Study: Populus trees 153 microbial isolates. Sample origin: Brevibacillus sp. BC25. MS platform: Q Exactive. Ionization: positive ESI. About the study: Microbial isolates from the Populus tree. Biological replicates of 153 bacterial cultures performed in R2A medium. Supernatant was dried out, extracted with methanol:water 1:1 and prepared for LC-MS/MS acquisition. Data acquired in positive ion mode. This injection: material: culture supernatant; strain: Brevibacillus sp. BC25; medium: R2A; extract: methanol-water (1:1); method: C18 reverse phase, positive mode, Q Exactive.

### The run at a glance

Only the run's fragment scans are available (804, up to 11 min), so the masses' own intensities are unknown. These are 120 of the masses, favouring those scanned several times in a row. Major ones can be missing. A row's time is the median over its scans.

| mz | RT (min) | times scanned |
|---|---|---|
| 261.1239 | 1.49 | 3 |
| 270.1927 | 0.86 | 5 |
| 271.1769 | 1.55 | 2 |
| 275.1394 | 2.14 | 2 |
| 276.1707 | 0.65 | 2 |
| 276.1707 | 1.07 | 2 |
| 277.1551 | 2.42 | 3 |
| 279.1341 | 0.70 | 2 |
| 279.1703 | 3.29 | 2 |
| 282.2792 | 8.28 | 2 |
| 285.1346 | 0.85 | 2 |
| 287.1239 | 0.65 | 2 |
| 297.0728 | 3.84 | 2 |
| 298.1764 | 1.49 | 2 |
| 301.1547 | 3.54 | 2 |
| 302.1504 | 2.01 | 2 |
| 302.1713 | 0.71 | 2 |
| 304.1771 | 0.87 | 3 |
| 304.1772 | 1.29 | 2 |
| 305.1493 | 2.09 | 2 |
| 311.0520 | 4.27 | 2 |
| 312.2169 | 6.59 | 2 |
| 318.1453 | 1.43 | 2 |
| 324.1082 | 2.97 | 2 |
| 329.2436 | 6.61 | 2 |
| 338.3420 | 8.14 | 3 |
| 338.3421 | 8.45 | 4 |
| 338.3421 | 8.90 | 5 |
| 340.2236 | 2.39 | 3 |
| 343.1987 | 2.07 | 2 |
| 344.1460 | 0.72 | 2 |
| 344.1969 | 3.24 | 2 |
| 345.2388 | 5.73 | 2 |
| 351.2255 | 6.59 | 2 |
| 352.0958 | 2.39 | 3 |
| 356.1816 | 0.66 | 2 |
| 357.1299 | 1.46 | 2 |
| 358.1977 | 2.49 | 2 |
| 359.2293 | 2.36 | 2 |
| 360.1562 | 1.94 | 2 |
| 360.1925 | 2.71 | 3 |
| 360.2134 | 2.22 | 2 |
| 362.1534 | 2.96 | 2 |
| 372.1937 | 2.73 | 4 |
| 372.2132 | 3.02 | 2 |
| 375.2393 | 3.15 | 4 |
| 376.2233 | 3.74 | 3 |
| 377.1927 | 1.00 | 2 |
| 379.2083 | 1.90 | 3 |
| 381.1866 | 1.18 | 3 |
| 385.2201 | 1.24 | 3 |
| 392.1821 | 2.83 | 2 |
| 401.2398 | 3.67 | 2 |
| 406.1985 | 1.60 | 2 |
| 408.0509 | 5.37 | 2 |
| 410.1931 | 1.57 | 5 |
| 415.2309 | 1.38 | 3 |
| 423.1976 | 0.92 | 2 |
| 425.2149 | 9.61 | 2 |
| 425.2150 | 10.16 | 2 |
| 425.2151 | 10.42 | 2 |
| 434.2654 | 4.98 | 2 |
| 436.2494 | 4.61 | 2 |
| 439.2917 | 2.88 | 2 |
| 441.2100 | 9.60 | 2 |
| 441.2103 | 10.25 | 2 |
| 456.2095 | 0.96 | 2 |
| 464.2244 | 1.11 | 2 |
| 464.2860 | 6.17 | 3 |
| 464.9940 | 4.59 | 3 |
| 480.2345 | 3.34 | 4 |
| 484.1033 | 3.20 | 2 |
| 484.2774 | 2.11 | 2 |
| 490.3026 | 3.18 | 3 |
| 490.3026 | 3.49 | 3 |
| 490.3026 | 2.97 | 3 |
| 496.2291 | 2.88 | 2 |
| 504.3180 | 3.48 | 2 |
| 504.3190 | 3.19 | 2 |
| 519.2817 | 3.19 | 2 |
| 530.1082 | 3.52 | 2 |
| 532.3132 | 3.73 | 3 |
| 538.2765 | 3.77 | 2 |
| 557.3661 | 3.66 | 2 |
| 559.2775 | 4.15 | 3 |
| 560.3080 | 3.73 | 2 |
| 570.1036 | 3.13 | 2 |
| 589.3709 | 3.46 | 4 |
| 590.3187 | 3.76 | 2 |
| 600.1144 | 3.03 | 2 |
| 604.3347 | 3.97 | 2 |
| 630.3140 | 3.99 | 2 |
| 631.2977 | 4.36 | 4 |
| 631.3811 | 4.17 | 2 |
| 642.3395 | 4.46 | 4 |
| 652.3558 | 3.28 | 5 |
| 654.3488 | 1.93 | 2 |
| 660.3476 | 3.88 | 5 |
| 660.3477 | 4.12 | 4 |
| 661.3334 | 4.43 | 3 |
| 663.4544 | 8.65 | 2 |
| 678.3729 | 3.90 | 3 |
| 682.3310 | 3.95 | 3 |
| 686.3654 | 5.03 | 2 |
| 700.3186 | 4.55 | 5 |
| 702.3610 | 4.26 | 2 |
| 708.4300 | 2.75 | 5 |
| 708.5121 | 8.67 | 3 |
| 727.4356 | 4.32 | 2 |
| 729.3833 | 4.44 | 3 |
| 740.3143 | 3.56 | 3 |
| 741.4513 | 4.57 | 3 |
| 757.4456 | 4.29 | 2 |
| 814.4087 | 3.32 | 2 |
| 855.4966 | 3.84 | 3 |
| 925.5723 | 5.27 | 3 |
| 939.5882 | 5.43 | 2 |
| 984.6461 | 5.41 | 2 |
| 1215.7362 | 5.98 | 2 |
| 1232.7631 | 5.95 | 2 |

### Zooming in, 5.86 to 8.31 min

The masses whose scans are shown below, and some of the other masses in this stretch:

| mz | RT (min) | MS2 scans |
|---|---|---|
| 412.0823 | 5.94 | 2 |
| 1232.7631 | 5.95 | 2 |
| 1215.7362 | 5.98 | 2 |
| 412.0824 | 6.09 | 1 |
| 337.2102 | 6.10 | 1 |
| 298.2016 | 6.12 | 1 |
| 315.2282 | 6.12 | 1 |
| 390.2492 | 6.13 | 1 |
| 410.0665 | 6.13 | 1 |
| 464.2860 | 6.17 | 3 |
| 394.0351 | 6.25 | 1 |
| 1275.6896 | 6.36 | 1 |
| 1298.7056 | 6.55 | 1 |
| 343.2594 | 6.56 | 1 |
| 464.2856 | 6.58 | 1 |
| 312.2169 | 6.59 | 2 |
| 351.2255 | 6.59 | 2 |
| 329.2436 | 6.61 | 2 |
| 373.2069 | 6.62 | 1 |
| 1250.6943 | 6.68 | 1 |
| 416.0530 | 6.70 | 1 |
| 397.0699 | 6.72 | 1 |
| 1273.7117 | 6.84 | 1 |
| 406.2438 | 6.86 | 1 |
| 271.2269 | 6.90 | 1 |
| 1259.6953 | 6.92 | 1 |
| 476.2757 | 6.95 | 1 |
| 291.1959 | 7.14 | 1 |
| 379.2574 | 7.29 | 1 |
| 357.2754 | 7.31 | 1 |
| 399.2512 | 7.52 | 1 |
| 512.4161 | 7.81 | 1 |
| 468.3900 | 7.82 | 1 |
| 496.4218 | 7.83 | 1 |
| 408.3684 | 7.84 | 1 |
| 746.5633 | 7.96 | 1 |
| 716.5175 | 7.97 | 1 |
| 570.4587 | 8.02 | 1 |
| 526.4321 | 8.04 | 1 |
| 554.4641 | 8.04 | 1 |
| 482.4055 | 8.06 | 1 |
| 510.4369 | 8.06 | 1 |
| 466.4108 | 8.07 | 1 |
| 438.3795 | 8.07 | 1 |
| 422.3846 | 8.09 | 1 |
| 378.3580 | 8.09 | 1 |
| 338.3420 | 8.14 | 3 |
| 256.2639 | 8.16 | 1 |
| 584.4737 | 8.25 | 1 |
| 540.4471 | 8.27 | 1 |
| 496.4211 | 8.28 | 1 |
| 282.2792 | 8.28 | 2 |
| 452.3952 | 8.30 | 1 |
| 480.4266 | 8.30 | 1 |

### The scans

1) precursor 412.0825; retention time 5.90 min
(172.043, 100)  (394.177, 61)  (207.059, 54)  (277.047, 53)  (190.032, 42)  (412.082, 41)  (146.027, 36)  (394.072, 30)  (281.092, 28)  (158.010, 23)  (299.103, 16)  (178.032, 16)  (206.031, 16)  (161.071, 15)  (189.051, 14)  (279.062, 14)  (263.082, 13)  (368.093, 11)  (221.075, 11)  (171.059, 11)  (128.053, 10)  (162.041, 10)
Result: C17H22N3O3S3+; most likely C17H21N3O3S3 as [M+H]+. No structure assigned. Likely class: Carboxylic acids and derivatives.
Peaks:
412.082 C17H22N3O3S3+ (precursor)
394.072 C17H20N3O2S3+ (H2O lost)
368.093 C16H22N3OS3+ (CO2 lost)
279.062 C13H15N2OS2+
277.047 C13H13N2OS2+
221.075 C11H13N2OS+
207.059 C10H11N2OS+
206.031 C7H12NO2S2+
190.032 C10H8NOS+
189.051 C7H13N2S2+
178.032 C9H8NOS+
172.043 C7H10NO2S+
171.059 C7H11N2OS+
162.041 C6H12NS2+
161.071 C9H9N2O+
158.010 C6H8NS2+
146.027 C5H8NO2S+
128.053 C6H10NS+
Structure candidates for C17H21N3O3S3 [M+H]+, most likely first:
CN1C(C(=O)O)CSC1C1CSC(C2CSC(c3ccccc3O)=N2)N1 (in silico): 5%
CC1(C(=O)O)CSC(C2CSC(C3CSC(c4ccccc4O)=N3)N2)N1 (in silico): 5%
none of these: 90%

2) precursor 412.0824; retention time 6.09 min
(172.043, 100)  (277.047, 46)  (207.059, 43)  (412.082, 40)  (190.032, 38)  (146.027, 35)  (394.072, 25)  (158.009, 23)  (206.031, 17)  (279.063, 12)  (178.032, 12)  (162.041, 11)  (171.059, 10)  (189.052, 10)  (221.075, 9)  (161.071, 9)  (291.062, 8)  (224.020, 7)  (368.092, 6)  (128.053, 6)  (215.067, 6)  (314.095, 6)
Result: C17H22N3O3S3+; most likely C17H21N3O3S3 as [M+H]+. No structure assigned. Likely class: Carboxylic acids and derivatives.
Peaks:
412.082 C17H22N3O3S3+ (precursor)
394.072 C17H20N3O2S3+ (H2O lost)
368.092 C16H22N3OS3+ (CO2 lost)
291.062 C14H15N2OS2+
279.063 C13H15N2OS2+
277.047 C13H13N2OS2+
224.020 C10H10NOS2+
221.075 C11H13N2OS+
215.067 C9H15N2S2+
207.059 C10H11N2OS+
206.031 C7H12NO2S2+
190.032 C10H8NOS+
189.052 C7H13N2S2+
178.032 C9H8NOS+
172.043 C7H10NO2S+
171.059 C7H11N2OS+
162.041 C6H12NS2+
161.071 C9H9N2O+
158.009 C6H8NS2+
146.027 C5H8NO2S+
128.053 C6H10NS+
Structure candidates for C17H21N3O3S3 [M+H]+, most likely first:
CN1C(C(=O)O)CSC1C1CSC(C2CSC(c3ccccc3O)=N2)N1 (in silico): 5%
CC1(C(=O)O)CSC(C2CSC(C3CSC(c4ccccc4O)=N3)N2)N1 (in silico): 5%
none of these: 90%

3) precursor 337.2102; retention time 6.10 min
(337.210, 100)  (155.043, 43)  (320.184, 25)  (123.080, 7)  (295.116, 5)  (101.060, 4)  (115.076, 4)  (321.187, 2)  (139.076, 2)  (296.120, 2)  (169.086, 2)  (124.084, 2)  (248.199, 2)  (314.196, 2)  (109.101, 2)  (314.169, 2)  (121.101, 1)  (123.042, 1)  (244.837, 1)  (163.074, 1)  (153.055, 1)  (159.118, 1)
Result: [M+Na]+ of C16H30N2O4; probably Asn-C12:0, CCCCCCCCCCCC(=O)NC(CC(N)=O)C(=O)O or a near isomer. Likely class: Carboxylic acids and derivatives.
Peaks:
337.210 C16H30N2NaO4+ (precursor)
320.184 C16H27NNaO4+ (NH3 lost)
169.086 C9H13O3+
155.043 C4H8N2NaO3+
139.076 C8H11O2+
123.080 C8H11O+
115.076 C6H11O2+
101.060 C5H9O2+
Structure candidates for C16H30N2O4 [M+Na]+, most likely first:
Asn-C12:0, CCCCCCCCCCCC(=O)NC(CC(N)=O)C(=O)O: 16%
none of these: 84%

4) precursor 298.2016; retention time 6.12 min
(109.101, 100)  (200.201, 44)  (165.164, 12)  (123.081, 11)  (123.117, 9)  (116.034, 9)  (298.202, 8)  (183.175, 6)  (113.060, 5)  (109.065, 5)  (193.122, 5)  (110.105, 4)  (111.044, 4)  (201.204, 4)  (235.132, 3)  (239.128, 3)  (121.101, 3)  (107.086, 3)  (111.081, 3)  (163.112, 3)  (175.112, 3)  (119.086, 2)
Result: C16H28NO4+; most likely C16H27NO4 as [M+H]+. No structure assigned.
Peaks:
298.202 C16H28NO4+ (precursor)
200.201 C12H26NO+ (C4H2O3 lost)
193.122 C12H17O2+
183.175 C12H23O+
165.164 C12H21+
123.117 C9H15+
123.081 C8H11O+
116.034 C4H6NO3+
113.060 C6H9O2+
111.044 C6H7O2+
109.101 C8H13+
109.065 C7H9O+

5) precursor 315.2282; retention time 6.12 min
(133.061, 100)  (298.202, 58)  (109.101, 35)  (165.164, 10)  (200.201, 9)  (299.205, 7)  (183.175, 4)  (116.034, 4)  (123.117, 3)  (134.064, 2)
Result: Appears at about the same time as scan 3, and together they fit one molecule, C16H30N2O4, as [M+Na]+ there and [M+H]+ here. Tentative: Asn-C12:0 (C16H30N2O4, [M+H]+), CCCCCCCCCCCC(=O)NC(CC(N)=O)C(=O)O, or a close isomer. The spectrum does not place double bonds or branches.
Peaks:
298.202 C16H28NO4+ (NH3 lost)
200.201 C12H26NO+
183.175 C12H23O+
165.164 C12H21+
133.061 C4H9N2O3+
123.117 C9H15+
116.034 C4H6NO3+
109.101 C8H13+

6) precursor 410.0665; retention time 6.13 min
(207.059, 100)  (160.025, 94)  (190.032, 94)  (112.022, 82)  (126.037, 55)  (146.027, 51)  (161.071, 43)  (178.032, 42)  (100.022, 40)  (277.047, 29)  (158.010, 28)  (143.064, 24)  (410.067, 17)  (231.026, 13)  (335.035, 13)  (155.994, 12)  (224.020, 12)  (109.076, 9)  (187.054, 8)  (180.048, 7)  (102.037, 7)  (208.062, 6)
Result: Neutral losses: C2H5NO2 to 335.035. By mass alone: 109.076 C6H9N2+.

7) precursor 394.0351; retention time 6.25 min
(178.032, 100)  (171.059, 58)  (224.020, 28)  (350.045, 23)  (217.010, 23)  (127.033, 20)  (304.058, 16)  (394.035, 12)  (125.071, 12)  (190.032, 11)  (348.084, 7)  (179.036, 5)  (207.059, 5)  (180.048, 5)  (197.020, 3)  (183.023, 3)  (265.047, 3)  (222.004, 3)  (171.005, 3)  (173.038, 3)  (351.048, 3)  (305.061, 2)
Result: C16H16N3O3S3+; most likely C16H15N3O3S3 as [M+H]+. No structure assigned.
Peaks:
394.035 C16H16N3O3S3+ (precursor)
350.045 C15H16N3OS3+ (CO2 lost)
304.058 C14H14N3OS2+ (C2H2O2S lost)
224.020 C10H10NOS2+
207.059 C10H11N2OS+
190.032 C10H8NOS+
180.048 C9H10NOS+
178.032 C9H8NOS+
171.059 C7H11N2OS+
127.033 C5H7N2S+
125.071 C6H9N2O+

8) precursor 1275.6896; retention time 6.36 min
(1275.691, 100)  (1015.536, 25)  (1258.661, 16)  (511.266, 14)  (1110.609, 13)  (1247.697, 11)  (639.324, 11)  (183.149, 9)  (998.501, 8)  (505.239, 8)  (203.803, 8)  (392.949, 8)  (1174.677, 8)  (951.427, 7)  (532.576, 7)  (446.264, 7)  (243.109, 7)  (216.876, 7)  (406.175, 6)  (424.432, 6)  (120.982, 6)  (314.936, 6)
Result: Neutral losses: NH3 to 1258.661, CO to 1247.697.

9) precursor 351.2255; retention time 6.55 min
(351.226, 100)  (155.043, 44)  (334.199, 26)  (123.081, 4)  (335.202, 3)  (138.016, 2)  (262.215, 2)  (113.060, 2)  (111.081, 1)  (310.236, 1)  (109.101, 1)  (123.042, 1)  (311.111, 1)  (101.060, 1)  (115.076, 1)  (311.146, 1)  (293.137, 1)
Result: C17H32N2NaO4+; most likely C17H32N2O4 as [M+Na]+. No structure assigned. Likely class: Carboxylic acids and derivatives.
Peaks:
351.226 C17H32N2NaO4+ (precursor)
334.199 C17H29NNaO4+ (NH3 lost)
262.215 C15H29NNaO+ (C2H3NO3 lost)
155.043 C4H8N2NaO3+
138.016 C4H5NNaO3+
123.081 C8H11O+
113.060 C6H9O2+

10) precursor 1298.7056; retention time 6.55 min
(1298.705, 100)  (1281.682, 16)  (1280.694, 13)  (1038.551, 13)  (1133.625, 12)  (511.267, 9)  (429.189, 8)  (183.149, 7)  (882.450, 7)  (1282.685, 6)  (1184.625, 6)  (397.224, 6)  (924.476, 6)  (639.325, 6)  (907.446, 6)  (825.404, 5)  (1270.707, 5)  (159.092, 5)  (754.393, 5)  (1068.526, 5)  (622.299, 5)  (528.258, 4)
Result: Tentatively Streptocidin C, CC(C)CC1NC(=O)C(CCCN)NC(=O)C(C(C)C)NC(=O)C(Cc2c[nH]c3ccccc23)NC(=O)C(CCC(N)=O)NC(=O)C(CC(N)=O)NC(=O)C(Cc2c[nH]c3ccccc23)NC(=O)C(CC(C)C)NC(=O)C2CCCN2C(=O)C(Cc2ccccc2)NC1=O or a related isomer (C67H91N15O12, [M+H]+). Likely class: Carboxylic acids and derivatives.
Peaks:
1298.705 C67H92N15O12+ (precursor)
1281.682 C67H89N14O12+ (NH3 lost)
1280.694 C67H90N15O11+ (H2O lost)
1270.707 C66H92N15O11+ (CO lost)
1184.625 C62H82N13O11+
1068.526 C52H70N13O12+
183.149 C10H19N2O+
159.092 C10H11N2+
Structure candidates for C67H91N15O12 [M+H]+, most likely first:
Streptocidin C, CC(C)CC1NC(=O)C(CCCN)NC(=O)C(C(C)C)NC(=O)C(Cc2c[nH]c3ccccc23)NC(=O)C(CCC(N)=O)NC(=O)C(CC(N)=O)NC(=O)C(Cc2c[nH]c3ccccc23)NC(=O)C(CC(C)C)NC(=O)C2CCCN2C(=O)C(Cc2ccccc2)NC1=O: 16%
none of these: 84%

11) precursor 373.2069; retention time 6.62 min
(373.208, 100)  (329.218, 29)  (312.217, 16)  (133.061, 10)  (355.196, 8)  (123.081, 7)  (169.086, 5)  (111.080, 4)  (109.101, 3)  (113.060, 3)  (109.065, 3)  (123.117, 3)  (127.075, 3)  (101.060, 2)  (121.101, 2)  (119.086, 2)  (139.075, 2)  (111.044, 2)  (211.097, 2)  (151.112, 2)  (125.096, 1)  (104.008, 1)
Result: Elutes with scan 9, and together they fit one molecule, C17H32N2O4, as [M+Na]+ there and [M+2Na-H]+ here. Going by this scan only: Tentative formulas, best first: C16H29N4O6+, score 0.43. Neutral losses: H2O to 355.196, CO2 to 329.218. By mass alone: 127.075 C7H11O2+, 125.096 C8H13O+, 123.117 C9H15+, 123.081 C8H11O+, 121.101 C9H13+, 119.086 C9H11+, 113.060 C6H9O2+, 111.080 C7H11O+, 111.044 C6H7O2+, 109.101 C8H13+, 109.065 C7H9O+, 101.060 C5H9O2+.

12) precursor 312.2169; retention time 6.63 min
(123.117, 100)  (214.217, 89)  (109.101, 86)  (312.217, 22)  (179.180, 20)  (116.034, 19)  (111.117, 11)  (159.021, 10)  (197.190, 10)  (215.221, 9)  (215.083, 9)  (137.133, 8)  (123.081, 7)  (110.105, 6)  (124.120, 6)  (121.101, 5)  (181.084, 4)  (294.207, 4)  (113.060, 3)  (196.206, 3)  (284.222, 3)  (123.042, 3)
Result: Best ion formula, uncertain: C17H30NO4+.
Peaks:
312.217 C17H30NO4+ (precursor)
214.217 C13H28NO+ (C4H2O3 lost)
197.190 C13H25O+
179.180 C13H23+
137.133 C10H17+
123.117 C9H15+
123.081 C8H11O+
121.101 C9H13+
116.034 C4H6NO3+
111.117 C8H15+
109.101 C8H13+

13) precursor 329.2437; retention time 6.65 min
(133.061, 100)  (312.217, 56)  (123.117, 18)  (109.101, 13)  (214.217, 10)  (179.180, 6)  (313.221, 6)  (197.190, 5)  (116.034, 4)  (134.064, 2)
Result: Comes out with scan 9, and the two masses fit one molecule, C17H32N2O4, as [M+Na]+ there and [M+H]+ here. So this ion is probably C17H33N2O4+.
Peaks:
312.217 C17H30NO4+ (NH3 lost)
214.217 C13H28NO+
197.190 C13H25O+
179.180 C13H23+
133.061 C4H9N2O3+
123.117 C9H15+
116.034 C4H6NO3+
109.101 C8H13+

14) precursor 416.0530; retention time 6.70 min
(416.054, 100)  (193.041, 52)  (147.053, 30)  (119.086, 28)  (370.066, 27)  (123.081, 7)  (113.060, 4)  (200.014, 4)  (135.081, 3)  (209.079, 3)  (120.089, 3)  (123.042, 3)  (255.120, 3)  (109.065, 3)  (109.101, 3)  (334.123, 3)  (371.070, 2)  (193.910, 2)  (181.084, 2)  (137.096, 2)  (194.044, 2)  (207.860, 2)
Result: Tentative formulas, best first: C16H13F3N3O5S+, score 0.22. By mass alone: 135.081 C9H11O+, 123.081 C8H11O+, 119.086 C9H11+, 113.060 C6H9O2+, 109.101 C8H13+, 109.065 C7H9O+.

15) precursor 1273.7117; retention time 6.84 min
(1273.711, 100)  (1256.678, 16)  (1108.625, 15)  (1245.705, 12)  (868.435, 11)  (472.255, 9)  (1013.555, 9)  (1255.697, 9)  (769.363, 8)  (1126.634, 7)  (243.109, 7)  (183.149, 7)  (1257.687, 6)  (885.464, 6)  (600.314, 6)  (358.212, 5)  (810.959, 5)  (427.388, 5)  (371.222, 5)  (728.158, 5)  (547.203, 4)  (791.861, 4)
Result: Best ion formula, uncertain: C66H93N14O12+. Likely class: Carboxylic acids and derivatives.
Peaks:
1273.711 C66H93N14O12+ (precursor)
1257.687 C66H91N13O12+•
1255.697 C66H91N14O11+ (H2O lost)
427.388 C21H47N8O+
358.212 C20H28N3O3+
243.109 C9H15N4O4+
183.149 C10H19N2O+

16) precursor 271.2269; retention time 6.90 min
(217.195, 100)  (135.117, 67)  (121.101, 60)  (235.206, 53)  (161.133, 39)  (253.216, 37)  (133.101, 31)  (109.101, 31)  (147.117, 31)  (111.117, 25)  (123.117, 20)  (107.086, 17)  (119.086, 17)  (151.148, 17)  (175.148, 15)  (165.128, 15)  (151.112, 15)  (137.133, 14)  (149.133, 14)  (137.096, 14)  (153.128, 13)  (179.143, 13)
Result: C16H31O3+; most likely C16H30O3 as [M+H]+. No structure assigned. Likely class: Fatty Acyls.
Peaks:
253.216 C16H29O2+ (H2O lost)
235.206 C16H27O+ (2 H2O lost)
217.195 C16H25+ (3 H2O lost)
175.148 C13H19+
153.128 C10H17O+
151.148 C11H19+
149.133 C11H17+
147.117 C11H15+
137.133 C10H17+
137.096 C9H13O+
135.117 C10H15+
133.101 C10H13+
123.117 C9H15+
121.101 C9H13+
119.086 C9H11+
111.117 C8H15+
109.101 C8H13+
107.086 C8H11+

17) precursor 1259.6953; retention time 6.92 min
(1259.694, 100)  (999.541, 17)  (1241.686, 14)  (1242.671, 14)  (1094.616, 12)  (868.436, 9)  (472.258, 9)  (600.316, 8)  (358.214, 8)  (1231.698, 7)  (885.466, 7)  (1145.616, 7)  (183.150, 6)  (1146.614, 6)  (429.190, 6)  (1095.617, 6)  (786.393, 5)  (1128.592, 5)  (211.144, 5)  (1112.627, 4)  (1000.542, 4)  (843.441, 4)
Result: Tentatively Streptocidin D, CC(C)CC1NC(=O)C(CCCN)NC(=O)C(C(C)C)NC(=O)C(Cc2c[nH]c3ccccc23)NC(=O)C(CCC(N)=O)NC(=O)C(CC(N)=O)NC(=O)C(Cc2ccccc2)NC(=O)C(CC(C)C)NC(=O)C2CCCN2C(=O)C(Cc2ccccc2)NC1=O or a related isomer (C65H90N14O12, [M+H]+). Likely class: Carboxylic acids and derivatives.
Peaks:
1259.694 C65H91N14O12+ (precursor)
1242.671 C65H88N13O12+ (NH3 lost)
1241.686 C65H89N14O11+ (H2O lost)
1231.698 C64H91N14O11+ (CO lost)
1145.616 C60H81N12O11+
358.214 C20H28N3O3+
211.144 C11H19N2O2+
183.150 C10H19N2O+

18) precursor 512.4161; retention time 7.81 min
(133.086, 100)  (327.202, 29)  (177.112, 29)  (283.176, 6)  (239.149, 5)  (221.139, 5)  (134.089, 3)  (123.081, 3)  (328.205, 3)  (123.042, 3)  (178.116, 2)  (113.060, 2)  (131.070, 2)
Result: C26H58NO8+; most likely C26H54O8 as [M+NH4]+. No structure assigned. Likely class: Organooxygen compounds.
Peaks:
327.202 C14H31O8+
283.176 C12H27O7+
239.149 C10H23O6+
221.139 C10H21O5+
177.112 C8H17O4+
133.086 C6H13O3+
Structure candidates for C26H54O8 [M+NH4]+, most likely first:
Dodecylheptaglycol, CCCCCCCCCCCCOCCOCCOCCOCCOCCOCCOCCO: 38%
CCCCCCCCCCC(C)OCCOCCOCCOCCOCCOCCOCCO (in silico): 4%
CCCCCCCC(CCCC)OCCOCCOCCOCCOCCOCCOCCO: 4%
none of these: 54%

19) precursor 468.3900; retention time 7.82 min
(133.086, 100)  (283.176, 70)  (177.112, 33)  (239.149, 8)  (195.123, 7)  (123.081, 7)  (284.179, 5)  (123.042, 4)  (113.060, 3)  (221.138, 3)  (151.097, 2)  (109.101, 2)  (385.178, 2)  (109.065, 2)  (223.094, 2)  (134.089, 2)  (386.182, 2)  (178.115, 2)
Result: C24H54NO7+; most likely C24H50O7 as [M+NH4]+. No structure assigned. Likely class: Organooxygen compounds.
Peaks:
283.176 C12H27O7+
239.149 C10H23O6+
195.123 C8H19O5+
123.081 C8H11O+

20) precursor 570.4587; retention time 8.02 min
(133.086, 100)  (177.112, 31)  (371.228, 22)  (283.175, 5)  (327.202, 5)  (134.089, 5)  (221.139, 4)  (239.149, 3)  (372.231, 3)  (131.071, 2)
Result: C29H64NO9+; most likely C29H60O9 as [M+NH4]+. No structure assigned. Likely class: Organooxygen compounds.
Peaks:
371.228 C16H35O9+
327.202 C14H31O8+
283.175 C12H27O7+
221.139 C10H21O5+
177.112 C8H17O4+
133.086 C6H13O3+
Structure candidates for C29H60O9 [M+NH4]+, most likely first:
CCCCCCCCCCCC(C)OCCOCCOCCOCCOCCOCCOCCOCCO: 27%
CCCCCCCCCCCCCOCCOCCOCCOCCOCCOCCOCCOCCO: 18%
none of these: 55%

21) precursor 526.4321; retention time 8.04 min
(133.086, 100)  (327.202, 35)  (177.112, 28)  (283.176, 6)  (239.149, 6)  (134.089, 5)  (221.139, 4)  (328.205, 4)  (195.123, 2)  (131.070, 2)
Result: C27H60NO8+; most likely C27H56O8 as [M+NH4]+. No structure assigned. Likely class: Organooxygen compounds.
Peaks:
327.202 C14H31O8+
283.176 C12H27O7+
239.149 C10H23O6+
Structure candidates for C27H56O8 [M+NH4]+, most likely first:
CCCCCCCCCCCCCOCCOCCOCCOCCOCCOCCOCCO: 17%
CCCCCCCCCCCC(C)OCCOCCOCCOCCOCCOCCOCCO (in silico): 9%
none of these: 74%

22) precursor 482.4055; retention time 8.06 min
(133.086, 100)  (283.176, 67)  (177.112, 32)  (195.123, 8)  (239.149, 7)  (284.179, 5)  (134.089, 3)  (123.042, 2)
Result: C25H56NO7+; most likely C25H52O7 as [M+NH4]+. No structure assigned. Likely class: Organooxygen compounds.
Peaks:
283.176 C12H27O7+
239.149 C10H23O6+
195.123 C8H19O5+
Structure candidates for C25H52O7 [M+NH4]+, most likely first:
CCCCCCCCCCCCCOCCOCCOCCOCCOCCOCCO: 24%
CCCCCCCCCCCC(C)OCCOCCOCCOCCOCCOCCO (in silico): 8%
none of these: 68%

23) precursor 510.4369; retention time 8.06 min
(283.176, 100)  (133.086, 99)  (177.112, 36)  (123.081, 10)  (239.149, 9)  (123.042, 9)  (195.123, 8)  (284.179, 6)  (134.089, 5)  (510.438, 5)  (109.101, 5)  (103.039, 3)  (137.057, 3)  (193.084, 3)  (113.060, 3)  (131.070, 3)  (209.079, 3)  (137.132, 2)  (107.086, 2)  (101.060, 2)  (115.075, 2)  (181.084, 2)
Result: C27H60NO7+; most likely C27H56O7 as [M+NH4]+. No structure assigned.
Peaks:
510.438 C27H60NO7+ (precursor)
283.176 C12H27O7+
239.149 C10H23O6+
195.123 C8H19O5+
123.081 C8H11O+
109.101 C8H13+
Structure candidates for C27H56O7 [M+NH4]+, most likely first:
CCCCCCCCCCCCCCCOCCOCCOCCOCCOCCOCCO: 33%
CCCCCCCCCCCCCC(C)OCCOCCOCCOCCOCCOCCO (in silico): 6%
none of these: 61%

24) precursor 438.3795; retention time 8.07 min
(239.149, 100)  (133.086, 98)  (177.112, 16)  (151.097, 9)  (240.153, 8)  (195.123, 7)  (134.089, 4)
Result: C23H52NO6+; most likely C23H48O6 as [M+NH4]+. No structure assigned. Likely class: Organooxygen compounds.
Peaks:
239.149 C10H23O6+
195.123 C8H19O5+
151.097 C6H15O4+
Structure candidates for C23H48O6 [M+NH4]+, most likely first:
2-[2-[2-[2-(2-tridecoxyethoxy)ethoxy]ethoxy]ethoxy]ethanol, CCCCCCCCCCCCCOCCOCCOCCOCCOCCO: 13%
CCCCCCCCCCCC(C)OCCOCCOCCOCCOCCO (in silico): 12%
none of these: 75%

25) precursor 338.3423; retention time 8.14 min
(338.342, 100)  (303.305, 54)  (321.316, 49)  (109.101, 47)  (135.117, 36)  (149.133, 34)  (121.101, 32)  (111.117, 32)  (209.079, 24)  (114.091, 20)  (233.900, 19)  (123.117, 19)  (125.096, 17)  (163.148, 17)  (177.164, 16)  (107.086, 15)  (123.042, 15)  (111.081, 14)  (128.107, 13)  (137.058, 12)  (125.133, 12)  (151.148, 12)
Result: [M+H]+ of C22H43NO. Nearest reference: FA 22:1 amide; the fit is partial. Belongs to fatty acid amide.
Peaks:
338.342 C22H44NO+ (precursor)
321.316 C22H41O+ (NH3 lost)
303.305 C22H39+ (H2O + NH3 lost)
177.164 C13H21+
163.148 C12H19+
149.133 C11H17+
135.117 C10H15+
128.107 C7H14NO+
125.096 C8H13O+
123.117 C9H15+
121.101 C9H13+
114.091 C6H12NO+
111.117 C8H15+
109.101 C8H13+
107.086 C8H11+

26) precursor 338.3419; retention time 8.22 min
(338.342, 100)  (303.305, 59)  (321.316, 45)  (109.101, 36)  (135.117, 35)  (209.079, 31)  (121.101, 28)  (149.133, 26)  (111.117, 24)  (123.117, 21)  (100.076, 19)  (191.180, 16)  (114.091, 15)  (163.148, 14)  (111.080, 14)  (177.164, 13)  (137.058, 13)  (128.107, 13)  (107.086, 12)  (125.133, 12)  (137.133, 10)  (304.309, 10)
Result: [M+H]+ of C22H43NO. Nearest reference: FA 22:1 amide; the fit is partial. Belongs to fatty acid amide.
Peaks:
338.342 C22H44NO+ (precursor)
321.316 C22H41O+ (NH3 lost)
303.305 C22H39+ (H2O + NH3 lost)
177.164 C13H21+
163.148 C12H19+
149.133 C11H17+
137.133 C10H17+
135.117 C10H15+
128.107 C7H14NO+
125.133 C9H17+
123.117 C9H15+
121.101 C9H13+
114.091 C6H12NO+
111.117 C8H15+
109.101 C8H13+

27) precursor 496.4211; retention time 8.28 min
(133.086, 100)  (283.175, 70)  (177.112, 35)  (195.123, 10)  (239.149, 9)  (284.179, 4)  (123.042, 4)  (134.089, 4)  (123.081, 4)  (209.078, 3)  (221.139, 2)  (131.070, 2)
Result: C26H58NO7+; most likely C26H54O7 as [M+NH4]+. No structure assigned. Likely class: Organooxygen compounds.
Peaks:
283.175 C12H27O7+
239.149 C10H23O6+
195.123 C8H19O5+
Structure candidates for C26H54O7 [M+NH4]+, most likely first:
3,6,9,12,15,18-Hexaoxadotriacontan-1-ol, CCCCCCCCCCCCCCOCCOCCOCCOCCOCCOCCO: 43%
CCCCCCCCCCCCC(C)OCCOCCOCCOCCOCCOCCO (in silico): 7%
none of these: 50%

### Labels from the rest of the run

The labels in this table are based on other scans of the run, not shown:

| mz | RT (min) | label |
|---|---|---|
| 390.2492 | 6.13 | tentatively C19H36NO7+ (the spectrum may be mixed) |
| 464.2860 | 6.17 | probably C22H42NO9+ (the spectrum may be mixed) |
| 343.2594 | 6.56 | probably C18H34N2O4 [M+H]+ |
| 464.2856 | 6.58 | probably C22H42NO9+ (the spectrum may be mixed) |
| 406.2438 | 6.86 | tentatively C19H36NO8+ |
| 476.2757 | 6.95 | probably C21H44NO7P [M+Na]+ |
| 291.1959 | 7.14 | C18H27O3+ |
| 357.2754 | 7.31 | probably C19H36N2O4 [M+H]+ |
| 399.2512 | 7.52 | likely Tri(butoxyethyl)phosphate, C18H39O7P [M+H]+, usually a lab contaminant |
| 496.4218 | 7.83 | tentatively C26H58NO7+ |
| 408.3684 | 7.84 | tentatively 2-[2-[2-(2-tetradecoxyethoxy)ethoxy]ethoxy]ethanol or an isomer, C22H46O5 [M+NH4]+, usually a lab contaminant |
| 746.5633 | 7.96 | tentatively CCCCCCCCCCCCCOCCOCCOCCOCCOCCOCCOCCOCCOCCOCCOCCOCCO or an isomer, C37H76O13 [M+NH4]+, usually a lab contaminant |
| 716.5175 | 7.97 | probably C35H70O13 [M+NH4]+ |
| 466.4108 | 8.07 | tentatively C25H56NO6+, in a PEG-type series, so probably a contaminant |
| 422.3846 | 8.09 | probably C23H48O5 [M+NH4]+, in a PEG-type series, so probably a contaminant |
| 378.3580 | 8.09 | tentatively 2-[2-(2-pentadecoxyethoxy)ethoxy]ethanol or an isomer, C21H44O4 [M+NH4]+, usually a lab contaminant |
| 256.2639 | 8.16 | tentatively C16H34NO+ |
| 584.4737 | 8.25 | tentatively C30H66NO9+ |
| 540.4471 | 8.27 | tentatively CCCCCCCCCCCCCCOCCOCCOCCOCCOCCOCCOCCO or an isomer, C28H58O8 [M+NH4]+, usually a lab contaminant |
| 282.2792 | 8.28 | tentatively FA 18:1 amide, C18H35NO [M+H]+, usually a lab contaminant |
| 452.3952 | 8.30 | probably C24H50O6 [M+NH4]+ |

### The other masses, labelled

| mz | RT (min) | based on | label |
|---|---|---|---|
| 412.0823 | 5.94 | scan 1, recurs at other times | probably C17H21N3O3S3 [M+H]+ (perhaps background, or a peak's tail) |
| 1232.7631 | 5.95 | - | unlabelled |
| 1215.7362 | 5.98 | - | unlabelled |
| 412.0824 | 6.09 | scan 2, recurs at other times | probably C17H21N3O3S3 [M+H]+ (perhaps background, or a peak's tail) |
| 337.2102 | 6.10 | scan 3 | likely Asn-C12:0 or an isomer, C16H30N2O4 [M+Na]+ |
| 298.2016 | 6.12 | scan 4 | probably C16H27NO4 [M+H]+ |
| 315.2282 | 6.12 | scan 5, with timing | probably [M+H]+ of the molecule that gives 337.2102 (likely Asn-C12:0 or an isomer) |
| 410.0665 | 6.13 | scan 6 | unlabelled |
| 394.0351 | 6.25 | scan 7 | probably C16H15N3O3S3 [M+H]+ |
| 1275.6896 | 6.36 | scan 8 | unlabelled |
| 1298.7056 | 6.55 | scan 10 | tentatively Streptocidin C or an isomer, C67H91N15O12 [M+H]+ |
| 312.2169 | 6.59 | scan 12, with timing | probably [M+H-NH3]+ of the molecule that gives 329.2436 (C17H32N2O4) |
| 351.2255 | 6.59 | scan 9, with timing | probably [M+Na]+ of the molecule that gives 329.2436 (C17H32N2O4) |
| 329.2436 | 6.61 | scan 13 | probably C17H32N2O4 [M+H]+ |
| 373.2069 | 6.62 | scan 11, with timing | probably [M+2Na-H]+ of the molecule that gives 329.2436 (C17H32N2O4) |
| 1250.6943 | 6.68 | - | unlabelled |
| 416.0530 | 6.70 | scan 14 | unlabelled |
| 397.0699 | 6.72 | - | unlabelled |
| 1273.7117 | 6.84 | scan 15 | tentatively C66H93N14O12+ |
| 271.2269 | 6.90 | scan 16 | probably C16H30O3 [M+H]+ |
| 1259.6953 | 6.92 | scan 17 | tentatively Streptocidin D or an isomer, C65H90N14O12 [M+H]+ |
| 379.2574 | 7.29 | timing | probably [M+Na]+ of the molecule that gives 357.2754 (C19H36N2O4) |
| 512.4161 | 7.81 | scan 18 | probably C26H54O8 [M+NH4]+ |
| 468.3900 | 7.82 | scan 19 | probably C24H50O7 [M+NH4]+ |
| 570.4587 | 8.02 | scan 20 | probably C29H60O9 [M+NH4]+ |
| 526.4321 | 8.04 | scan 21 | probably C27H56O8 [M+NH4]+ |
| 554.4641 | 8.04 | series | likely an ethoxylated polymer, in a series with steps of C2H4O |
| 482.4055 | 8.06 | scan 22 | probably C25H52O7 [M+NH4]+ |
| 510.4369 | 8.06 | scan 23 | probably C27H56O7 [M+NH4]+, in a PEG-type series, so probably a contaminant |
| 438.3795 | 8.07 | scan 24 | probably C23H48O6 [M+NH4]+ |
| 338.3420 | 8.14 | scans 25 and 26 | tentatively FA 22:1 amide or an isomer, C22H43NO [M+H]+, usually a lab contaminant |
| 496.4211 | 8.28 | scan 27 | probably C26H54O7 [M+NH4]+ |
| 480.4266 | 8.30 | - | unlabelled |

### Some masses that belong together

- At 6.10 min, 2 masses probably come from one molecule, likely Asn-C12:0 or an isomer (C16H30N2O4): 337.2102 [M+Na]+ and 315.2282 [M+H]+.
- At 6.61 min, 4 masses probably come from one molecule, C17H32N2O4: 329.2436 [M+H]+, 351.2255 [M+Na]+, 373.2069 [M+2Na-H]+ and 312.2169 [M+H-NH3]+.
- At 7.31 min, 2 masses probably come from one molecule, C19H36N2O4: 357.2754 [M+H]+ and 379.2574 [M+Na]+.